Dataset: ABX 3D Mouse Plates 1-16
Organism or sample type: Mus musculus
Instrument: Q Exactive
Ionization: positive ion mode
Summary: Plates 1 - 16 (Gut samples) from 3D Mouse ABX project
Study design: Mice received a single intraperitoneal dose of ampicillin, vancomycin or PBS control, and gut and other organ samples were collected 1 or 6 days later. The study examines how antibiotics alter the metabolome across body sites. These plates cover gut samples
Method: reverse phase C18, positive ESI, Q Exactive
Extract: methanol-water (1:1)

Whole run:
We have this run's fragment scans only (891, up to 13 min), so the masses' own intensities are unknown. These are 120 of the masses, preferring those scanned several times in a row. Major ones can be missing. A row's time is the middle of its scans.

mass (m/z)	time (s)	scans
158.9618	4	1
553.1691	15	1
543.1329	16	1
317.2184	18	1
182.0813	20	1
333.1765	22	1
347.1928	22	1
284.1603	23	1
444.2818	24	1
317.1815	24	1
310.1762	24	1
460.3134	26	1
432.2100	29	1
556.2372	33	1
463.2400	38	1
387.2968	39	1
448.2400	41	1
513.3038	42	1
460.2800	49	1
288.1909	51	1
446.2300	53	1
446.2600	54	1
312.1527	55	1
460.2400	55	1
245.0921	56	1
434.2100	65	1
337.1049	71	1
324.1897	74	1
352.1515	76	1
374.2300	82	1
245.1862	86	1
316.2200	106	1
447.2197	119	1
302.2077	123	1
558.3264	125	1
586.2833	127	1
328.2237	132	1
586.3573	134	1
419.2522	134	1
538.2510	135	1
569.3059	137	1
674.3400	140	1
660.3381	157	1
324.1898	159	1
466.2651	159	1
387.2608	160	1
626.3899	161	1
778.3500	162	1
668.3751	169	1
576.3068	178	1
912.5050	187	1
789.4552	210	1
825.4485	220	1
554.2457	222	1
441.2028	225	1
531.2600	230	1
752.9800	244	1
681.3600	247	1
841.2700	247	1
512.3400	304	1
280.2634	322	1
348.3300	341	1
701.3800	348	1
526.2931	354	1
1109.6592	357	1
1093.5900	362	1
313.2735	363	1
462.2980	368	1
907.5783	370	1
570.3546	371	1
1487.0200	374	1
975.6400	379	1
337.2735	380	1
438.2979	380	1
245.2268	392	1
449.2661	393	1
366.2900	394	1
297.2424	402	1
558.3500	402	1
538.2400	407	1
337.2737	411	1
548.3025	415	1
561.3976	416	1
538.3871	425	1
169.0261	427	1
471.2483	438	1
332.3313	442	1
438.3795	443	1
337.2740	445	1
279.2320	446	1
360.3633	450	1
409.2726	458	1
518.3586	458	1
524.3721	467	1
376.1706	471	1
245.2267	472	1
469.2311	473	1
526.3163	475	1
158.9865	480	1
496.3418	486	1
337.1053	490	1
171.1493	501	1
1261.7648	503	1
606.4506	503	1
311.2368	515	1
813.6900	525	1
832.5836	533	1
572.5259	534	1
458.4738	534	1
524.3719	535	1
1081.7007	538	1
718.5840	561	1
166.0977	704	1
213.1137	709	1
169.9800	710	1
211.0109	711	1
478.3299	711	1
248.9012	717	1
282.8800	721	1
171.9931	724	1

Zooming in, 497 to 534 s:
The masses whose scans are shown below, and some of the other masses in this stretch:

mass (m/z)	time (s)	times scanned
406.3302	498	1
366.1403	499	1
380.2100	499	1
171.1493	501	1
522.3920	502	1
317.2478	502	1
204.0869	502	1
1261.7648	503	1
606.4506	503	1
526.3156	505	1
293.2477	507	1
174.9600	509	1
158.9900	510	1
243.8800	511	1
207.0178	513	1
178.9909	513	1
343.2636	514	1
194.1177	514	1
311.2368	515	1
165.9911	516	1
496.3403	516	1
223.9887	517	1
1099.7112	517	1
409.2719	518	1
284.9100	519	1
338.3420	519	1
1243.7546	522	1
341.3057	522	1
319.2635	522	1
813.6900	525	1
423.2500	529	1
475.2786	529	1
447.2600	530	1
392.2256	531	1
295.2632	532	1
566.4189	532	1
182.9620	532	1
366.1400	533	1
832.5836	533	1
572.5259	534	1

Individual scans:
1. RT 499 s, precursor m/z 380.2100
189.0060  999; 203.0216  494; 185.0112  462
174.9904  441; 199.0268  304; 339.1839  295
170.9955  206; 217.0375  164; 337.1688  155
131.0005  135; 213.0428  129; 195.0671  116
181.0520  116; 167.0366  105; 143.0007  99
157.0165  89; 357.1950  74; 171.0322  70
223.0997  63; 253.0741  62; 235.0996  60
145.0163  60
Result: Likely metal adduct ion.

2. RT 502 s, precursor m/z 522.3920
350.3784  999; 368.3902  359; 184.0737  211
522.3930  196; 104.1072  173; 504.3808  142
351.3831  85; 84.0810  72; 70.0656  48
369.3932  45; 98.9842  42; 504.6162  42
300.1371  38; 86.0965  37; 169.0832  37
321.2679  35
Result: A weak lead: LPE O-22:1, C27H56NO6P, [M+H]+.
Peaks: 522.3930 C27H57NO6P+ (precursor); 504.3808 C27H55NO5P+ (H2O lost); 368.3902 C24H50NO+ (C3H7O5P lost); 350.3784 C24H48N+ (C3H9O6P lost); 184.0737 C5H15NO4P+; 104.1072 C5H14NO+; 98.9842 H4O4P+; 84.0810 C5H10N+; 70.0656 C4H8N+

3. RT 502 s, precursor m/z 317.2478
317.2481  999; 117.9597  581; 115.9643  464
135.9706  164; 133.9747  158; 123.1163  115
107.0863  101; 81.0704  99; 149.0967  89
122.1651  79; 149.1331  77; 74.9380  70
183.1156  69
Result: Composition C21H33O2+; not identified further. This scan alone may not settle the call. Some main peaks are unassigned, so the spectrum may be mixed.

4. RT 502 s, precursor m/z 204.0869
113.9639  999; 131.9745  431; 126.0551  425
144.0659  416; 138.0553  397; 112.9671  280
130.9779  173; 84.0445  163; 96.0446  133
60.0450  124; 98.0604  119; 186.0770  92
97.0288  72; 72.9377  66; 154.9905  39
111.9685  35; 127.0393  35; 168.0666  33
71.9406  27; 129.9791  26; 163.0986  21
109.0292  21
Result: Tentatively N-acetylglucosamine, CC(=O)NC1C(O)OC(CO)C(O)C1O (C8H15NO6, [M+H-H2O]+). Some main peaks are unassigned, so the spectrum may be mixed.

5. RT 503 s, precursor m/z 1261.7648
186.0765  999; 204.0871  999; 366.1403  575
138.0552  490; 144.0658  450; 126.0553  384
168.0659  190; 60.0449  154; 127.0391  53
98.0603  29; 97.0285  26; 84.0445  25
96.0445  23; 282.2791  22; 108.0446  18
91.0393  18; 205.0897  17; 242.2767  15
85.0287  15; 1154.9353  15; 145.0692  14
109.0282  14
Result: Ion formula probably C60H113N2O25+. This ion alone may not settle the call.
Peaks: 366.1403 C14H24NO10+; 204.0871 C8H14NO5+; 186.0765 C8H12NO4+; 168.0659 C8H10NO3+; 144.0658 C6H10NO3+; 138.0552 C7H8NO2+; 127.0391 C6H7O3+; 126.0553 C6H8NO2+; 60.0449 C2H6NO+

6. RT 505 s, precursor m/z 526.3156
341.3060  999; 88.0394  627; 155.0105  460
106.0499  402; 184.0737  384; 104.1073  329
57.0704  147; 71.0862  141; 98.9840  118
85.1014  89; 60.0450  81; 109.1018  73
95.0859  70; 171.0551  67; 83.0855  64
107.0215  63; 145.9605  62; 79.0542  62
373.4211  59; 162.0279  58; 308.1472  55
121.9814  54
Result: A weak lead: LPS 18:0, C24H48NO9P, [M+H]+.
Peaks: 341.3060 C21H41O3+ (C3H8NO6P lost); 184.0737 C5H15NO4P+; 155.0105 C3H8O5P+; 109.1018 C8H13+; 106.0499 C3H8NO3+; 104.1073 C5H14NO+; 98.9840 H4O4P+; 95.0859 C7H11+; 88.0394 C3H6NO2+; 85.1014 C6H13+; 83.0855 C6H11+; 79.0542 C6H7+; 71.0862 C5H11+; 60.0450 C2H6NO+; 57.0704 C4H9+

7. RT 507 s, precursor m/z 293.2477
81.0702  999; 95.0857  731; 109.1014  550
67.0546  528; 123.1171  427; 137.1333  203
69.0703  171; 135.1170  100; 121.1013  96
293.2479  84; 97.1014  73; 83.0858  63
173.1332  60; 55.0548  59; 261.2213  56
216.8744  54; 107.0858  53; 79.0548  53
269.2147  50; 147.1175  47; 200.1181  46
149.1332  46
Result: A weak lead: FA 18:3 methyl ester, C19H32O2, [M+H]+.
Peaks: 293.2479 C19H33O2+ (precursor); 261.2213 C18H29O+ (CH4O lost); 149.1332 C11H17+ (C8H16O2 lost); 147.1175 C11H15+ (C8H18O2 lost); 137.1333 C10H17+ (C9H16O2 lost); 135.1170 C10H15+ (C9H18O2 lost); 123.1171 C9H15+ (C10H18O2 lost); 121.1013 C9H13+ (C10H20O2 lost); 109.1014 C8H13+ (C11H20O2 lost); 107.0858 C8H11+ (C11H22O2 lost); 97.1014 C7H13+ (C12H20O2 lost); 95.0857 C7H11+ (C12H22O2 lost); 83.0858 C6H11+; 81.0702 C6H9+; 79.0548 C6H7+; 69.0703 C5H9+; 67.0546 C5H7+; 55.0548 C4H7+

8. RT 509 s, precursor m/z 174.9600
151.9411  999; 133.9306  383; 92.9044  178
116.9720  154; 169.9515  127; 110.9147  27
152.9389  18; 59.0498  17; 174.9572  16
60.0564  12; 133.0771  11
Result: Likely inorganic or metal-containing ion.

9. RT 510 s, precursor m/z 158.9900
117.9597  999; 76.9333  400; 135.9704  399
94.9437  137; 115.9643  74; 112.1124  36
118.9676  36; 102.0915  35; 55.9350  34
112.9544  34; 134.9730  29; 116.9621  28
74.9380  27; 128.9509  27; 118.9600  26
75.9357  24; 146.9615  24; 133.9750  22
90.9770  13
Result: Likely inorganic or metal-containing ion.

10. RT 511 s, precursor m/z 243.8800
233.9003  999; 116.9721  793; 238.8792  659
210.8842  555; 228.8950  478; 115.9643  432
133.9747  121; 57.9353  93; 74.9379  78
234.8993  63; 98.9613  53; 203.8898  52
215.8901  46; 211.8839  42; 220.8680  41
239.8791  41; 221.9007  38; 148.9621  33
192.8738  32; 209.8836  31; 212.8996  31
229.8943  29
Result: Likely inorganic or metal-containing ion.

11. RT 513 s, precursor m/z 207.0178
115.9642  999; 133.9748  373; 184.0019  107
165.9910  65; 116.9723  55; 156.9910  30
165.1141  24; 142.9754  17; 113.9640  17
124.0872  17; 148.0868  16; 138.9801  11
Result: Likely inorganic or metal-containing ion. This scan alone may not settle the call.

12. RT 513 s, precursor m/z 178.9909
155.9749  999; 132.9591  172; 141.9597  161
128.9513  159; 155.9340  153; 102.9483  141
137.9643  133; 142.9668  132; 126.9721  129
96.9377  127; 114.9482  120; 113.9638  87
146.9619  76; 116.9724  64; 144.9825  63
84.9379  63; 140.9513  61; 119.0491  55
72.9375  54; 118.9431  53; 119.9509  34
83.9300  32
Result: Likely inorganic or metal-containing ion.

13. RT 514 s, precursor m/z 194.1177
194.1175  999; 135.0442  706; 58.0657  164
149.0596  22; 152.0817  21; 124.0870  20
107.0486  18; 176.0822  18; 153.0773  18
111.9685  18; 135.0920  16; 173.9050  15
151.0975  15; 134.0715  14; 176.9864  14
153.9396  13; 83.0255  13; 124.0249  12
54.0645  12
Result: Likely formula C11H15NO2 ([M+H]+, ion C11H16NO2+). This scan alone may not settle the call.
Peaks: 194.1175 C11H16NO2+ (precursor); 135.0442 C8H7O2+ (C3H9N lost); 58.0657 C3H8N+ (C8H8O2 lost)
Possible structures for C11H15NO2 [M+H]+ (probability): 0.11 1,3-Benzodioxolylbutanamine, CCC(N)Cc1ccc2c(c1)OCO2; 0.04 3-[[ethyl(methyl)amino]methyl]benzoic acid, CCN(C)Cc1cccc(C(=O)O)c1; 0.85 something else

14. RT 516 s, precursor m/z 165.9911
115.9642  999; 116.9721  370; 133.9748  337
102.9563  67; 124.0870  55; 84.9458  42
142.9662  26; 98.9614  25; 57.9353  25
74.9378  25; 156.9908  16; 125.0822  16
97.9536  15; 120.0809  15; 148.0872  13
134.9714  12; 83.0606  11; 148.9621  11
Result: Likely inorganic or metal-containing ion.

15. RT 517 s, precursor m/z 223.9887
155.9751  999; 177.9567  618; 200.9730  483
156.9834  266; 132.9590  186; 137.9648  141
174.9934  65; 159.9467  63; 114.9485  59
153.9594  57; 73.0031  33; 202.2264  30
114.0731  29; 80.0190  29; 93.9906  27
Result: Likely inorganic or metal-containing ion.

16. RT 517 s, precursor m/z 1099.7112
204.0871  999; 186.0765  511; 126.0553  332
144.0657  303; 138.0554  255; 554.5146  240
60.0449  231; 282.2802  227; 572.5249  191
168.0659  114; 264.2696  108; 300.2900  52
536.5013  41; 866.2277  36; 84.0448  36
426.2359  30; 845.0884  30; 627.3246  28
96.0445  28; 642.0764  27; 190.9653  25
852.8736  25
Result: Likely formula C54H102N2O20 ([M+H]+, ion C54H103N2O20+).
Peaks: 300.2900 C18H38NO2+; 282.2802 C18H36NO+; 264.2696 C18H34N+; 204.0871 C8H14NO5+; 186.0765 C8H12NO4+; 168.0659 C8H10NO3+; 144.0657 C6H10NO3+; 138.0554 C7H8NO2+; 126.0553 C6H8NO2+; 60.0449 C2H6NO+

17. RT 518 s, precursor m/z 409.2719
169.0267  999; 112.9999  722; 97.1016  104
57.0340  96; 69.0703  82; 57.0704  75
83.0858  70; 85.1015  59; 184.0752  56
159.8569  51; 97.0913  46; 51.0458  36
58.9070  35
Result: Likely formula C20H41O6P ([M+H]+, ion C20H42O6P+).
Peaks: 169.0267 C4H10O5P+; 112.9999 CH6O4P+; 97.1016 C7H13+; 85.1015 C6H13+; 83.0858 C6H11+; 69.0703 C5H9+; 57.0704 C4H9+; 57.0340 C3H5O+
Possible structures for C20H41O6P [M+H]+ (probability): 0.19 CCCCCCCCCCCCCCCC1OCC(COP(=O)(O)OC)O1 (in silico); 0.81 something else

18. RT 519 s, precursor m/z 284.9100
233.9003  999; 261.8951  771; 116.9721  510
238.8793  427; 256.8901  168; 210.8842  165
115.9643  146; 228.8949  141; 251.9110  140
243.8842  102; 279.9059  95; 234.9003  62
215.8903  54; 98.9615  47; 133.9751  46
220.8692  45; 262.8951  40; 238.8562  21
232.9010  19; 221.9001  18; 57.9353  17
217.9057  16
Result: Likely inorganic or metal-containing ion.

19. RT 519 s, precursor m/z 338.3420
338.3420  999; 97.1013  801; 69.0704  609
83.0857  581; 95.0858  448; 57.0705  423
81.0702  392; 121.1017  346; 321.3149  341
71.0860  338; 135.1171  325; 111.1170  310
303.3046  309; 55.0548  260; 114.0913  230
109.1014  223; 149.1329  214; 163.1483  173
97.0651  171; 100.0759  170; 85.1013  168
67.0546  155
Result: Likely formula C22H43NO ([M+H]+, ion C22H44NO+).
Peaks: 338.3420 C22H44NO+ (precursor); 321.3149 C22H41O+ (NH3 lost); 303.3046 C22H39+ (H2O + NH3 lost); 163.1483 C12H19+; 149.1329 C11H17+; 135.1171 C10H15+; 121.1017 C9H13+; 114.0913 C6H12NO+; 111.1170 C8H15+; 109.1014 C8H13+; 100.0759 C5H10NO+; 97.1013 C7H13+; 97.0651 C6H9O+; 95.0858 C7H11+; 85.1013 C6H13+; 83.0857 C6H11+; 81.0702 C6H9+; 71.0860 C5H11+; 69.0704 C5H9+; 67.0546 C5H7+; 57.0705 C4H9+; 55.0548 C4H7+

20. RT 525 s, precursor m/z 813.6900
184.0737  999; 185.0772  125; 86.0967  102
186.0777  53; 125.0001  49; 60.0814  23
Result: Likely formula C47H93N2O6P ([M+H]+, ion C47H94N2O6P+). Class: Sphingolipids.
Peaks: 184.0737 C5H15NO4P+; 125.0001 C2H6O4P+; 86.0967 C5H12N+

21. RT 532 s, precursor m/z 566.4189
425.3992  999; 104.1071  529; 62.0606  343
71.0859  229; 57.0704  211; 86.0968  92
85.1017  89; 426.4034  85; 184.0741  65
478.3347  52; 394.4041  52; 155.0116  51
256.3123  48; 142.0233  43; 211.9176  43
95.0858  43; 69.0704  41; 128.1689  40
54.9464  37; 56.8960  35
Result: Composition C29H61NO7P+; not identified further.
Peaks: 425.3992 C27H53O3+ (C2H8NO4P lost); 394.4041 C26H52NO+ (C3H9O6P lost); 184.0741 C5H15NO4P+; 155.0116 C3H8O5P+; 104.1071 C5H14NO+; 95.0858 C7H11+; 86.0968 C5H12N+; 85.1017 C6H13+; 71.0859 C5H11+; 69.0704 C5H9+; 62.0606 C2H8NO+; 57.0704 C4H9+

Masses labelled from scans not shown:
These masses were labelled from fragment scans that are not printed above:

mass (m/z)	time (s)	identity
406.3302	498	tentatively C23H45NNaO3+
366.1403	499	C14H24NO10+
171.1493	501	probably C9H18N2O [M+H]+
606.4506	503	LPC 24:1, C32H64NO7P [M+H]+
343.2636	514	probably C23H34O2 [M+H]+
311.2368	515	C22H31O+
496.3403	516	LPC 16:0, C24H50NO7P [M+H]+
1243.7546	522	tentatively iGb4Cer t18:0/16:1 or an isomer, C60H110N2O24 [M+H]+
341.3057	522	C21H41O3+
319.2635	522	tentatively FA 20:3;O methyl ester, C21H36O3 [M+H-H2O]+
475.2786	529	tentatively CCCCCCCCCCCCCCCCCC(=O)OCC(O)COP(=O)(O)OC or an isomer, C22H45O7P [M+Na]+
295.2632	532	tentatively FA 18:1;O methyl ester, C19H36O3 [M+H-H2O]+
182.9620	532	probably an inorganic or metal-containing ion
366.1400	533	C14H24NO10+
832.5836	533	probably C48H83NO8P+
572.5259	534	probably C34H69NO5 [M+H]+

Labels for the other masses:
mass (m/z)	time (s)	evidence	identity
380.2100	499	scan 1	probably a metal adduct ion
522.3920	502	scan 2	tentatively LPE O-22:1, C27H56NO6P [M+H]+
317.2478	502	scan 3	probably C21H33O2+ (the spectrum may be mixed)
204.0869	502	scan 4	tentatively N-acetylglucosamine, C8H15NO6 [M+H-H2O]+ (the spectrum may be mixed)
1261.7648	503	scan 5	tentatively C60H113N2O25+
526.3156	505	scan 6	tentatively LPS 18:0, C24H48NO9P [M+H]+
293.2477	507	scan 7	tentatively FA 18:3 methyl ester, C19H32O2 [M+H]+
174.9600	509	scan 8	probably an inorganic or metal-containing ion
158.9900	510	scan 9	probably an inorganic or metal-containing ion
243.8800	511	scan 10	probably an inorganic or metal-containing ion
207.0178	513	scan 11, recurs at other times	probably an inorganic or metal-containing ion (perhaps background, or a peak's tail)
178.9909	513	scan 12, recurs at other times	probably an inorganic or metal-containing ion (perhaps background, or a peak's tail)
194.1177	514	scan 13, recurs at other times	probably C11H15NO2 [M+H]+ (perhaps background, or a peak's tail)
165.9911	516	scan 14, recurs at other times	probably an inorganic or metal-containing ion (perhaps background, or a peak's tail)
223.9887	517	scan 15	probably an inorganic or metal-containing ion
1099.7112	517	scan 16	probably C54H102N2O20 [M+H]+
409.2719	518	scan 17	probably C20H41O6P [M+H]+
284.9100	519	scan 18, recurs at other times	probably an inorganic or metal-containing ion (perhaps background, or a peak's tail)
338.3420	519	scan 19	probably C22H43NO [M+H]+
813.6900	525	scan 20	probably C47H93N2O6P [M+H]+
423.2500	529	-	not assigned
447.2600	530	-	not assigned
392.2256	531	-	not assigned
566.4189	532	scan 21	C29H61NO7P+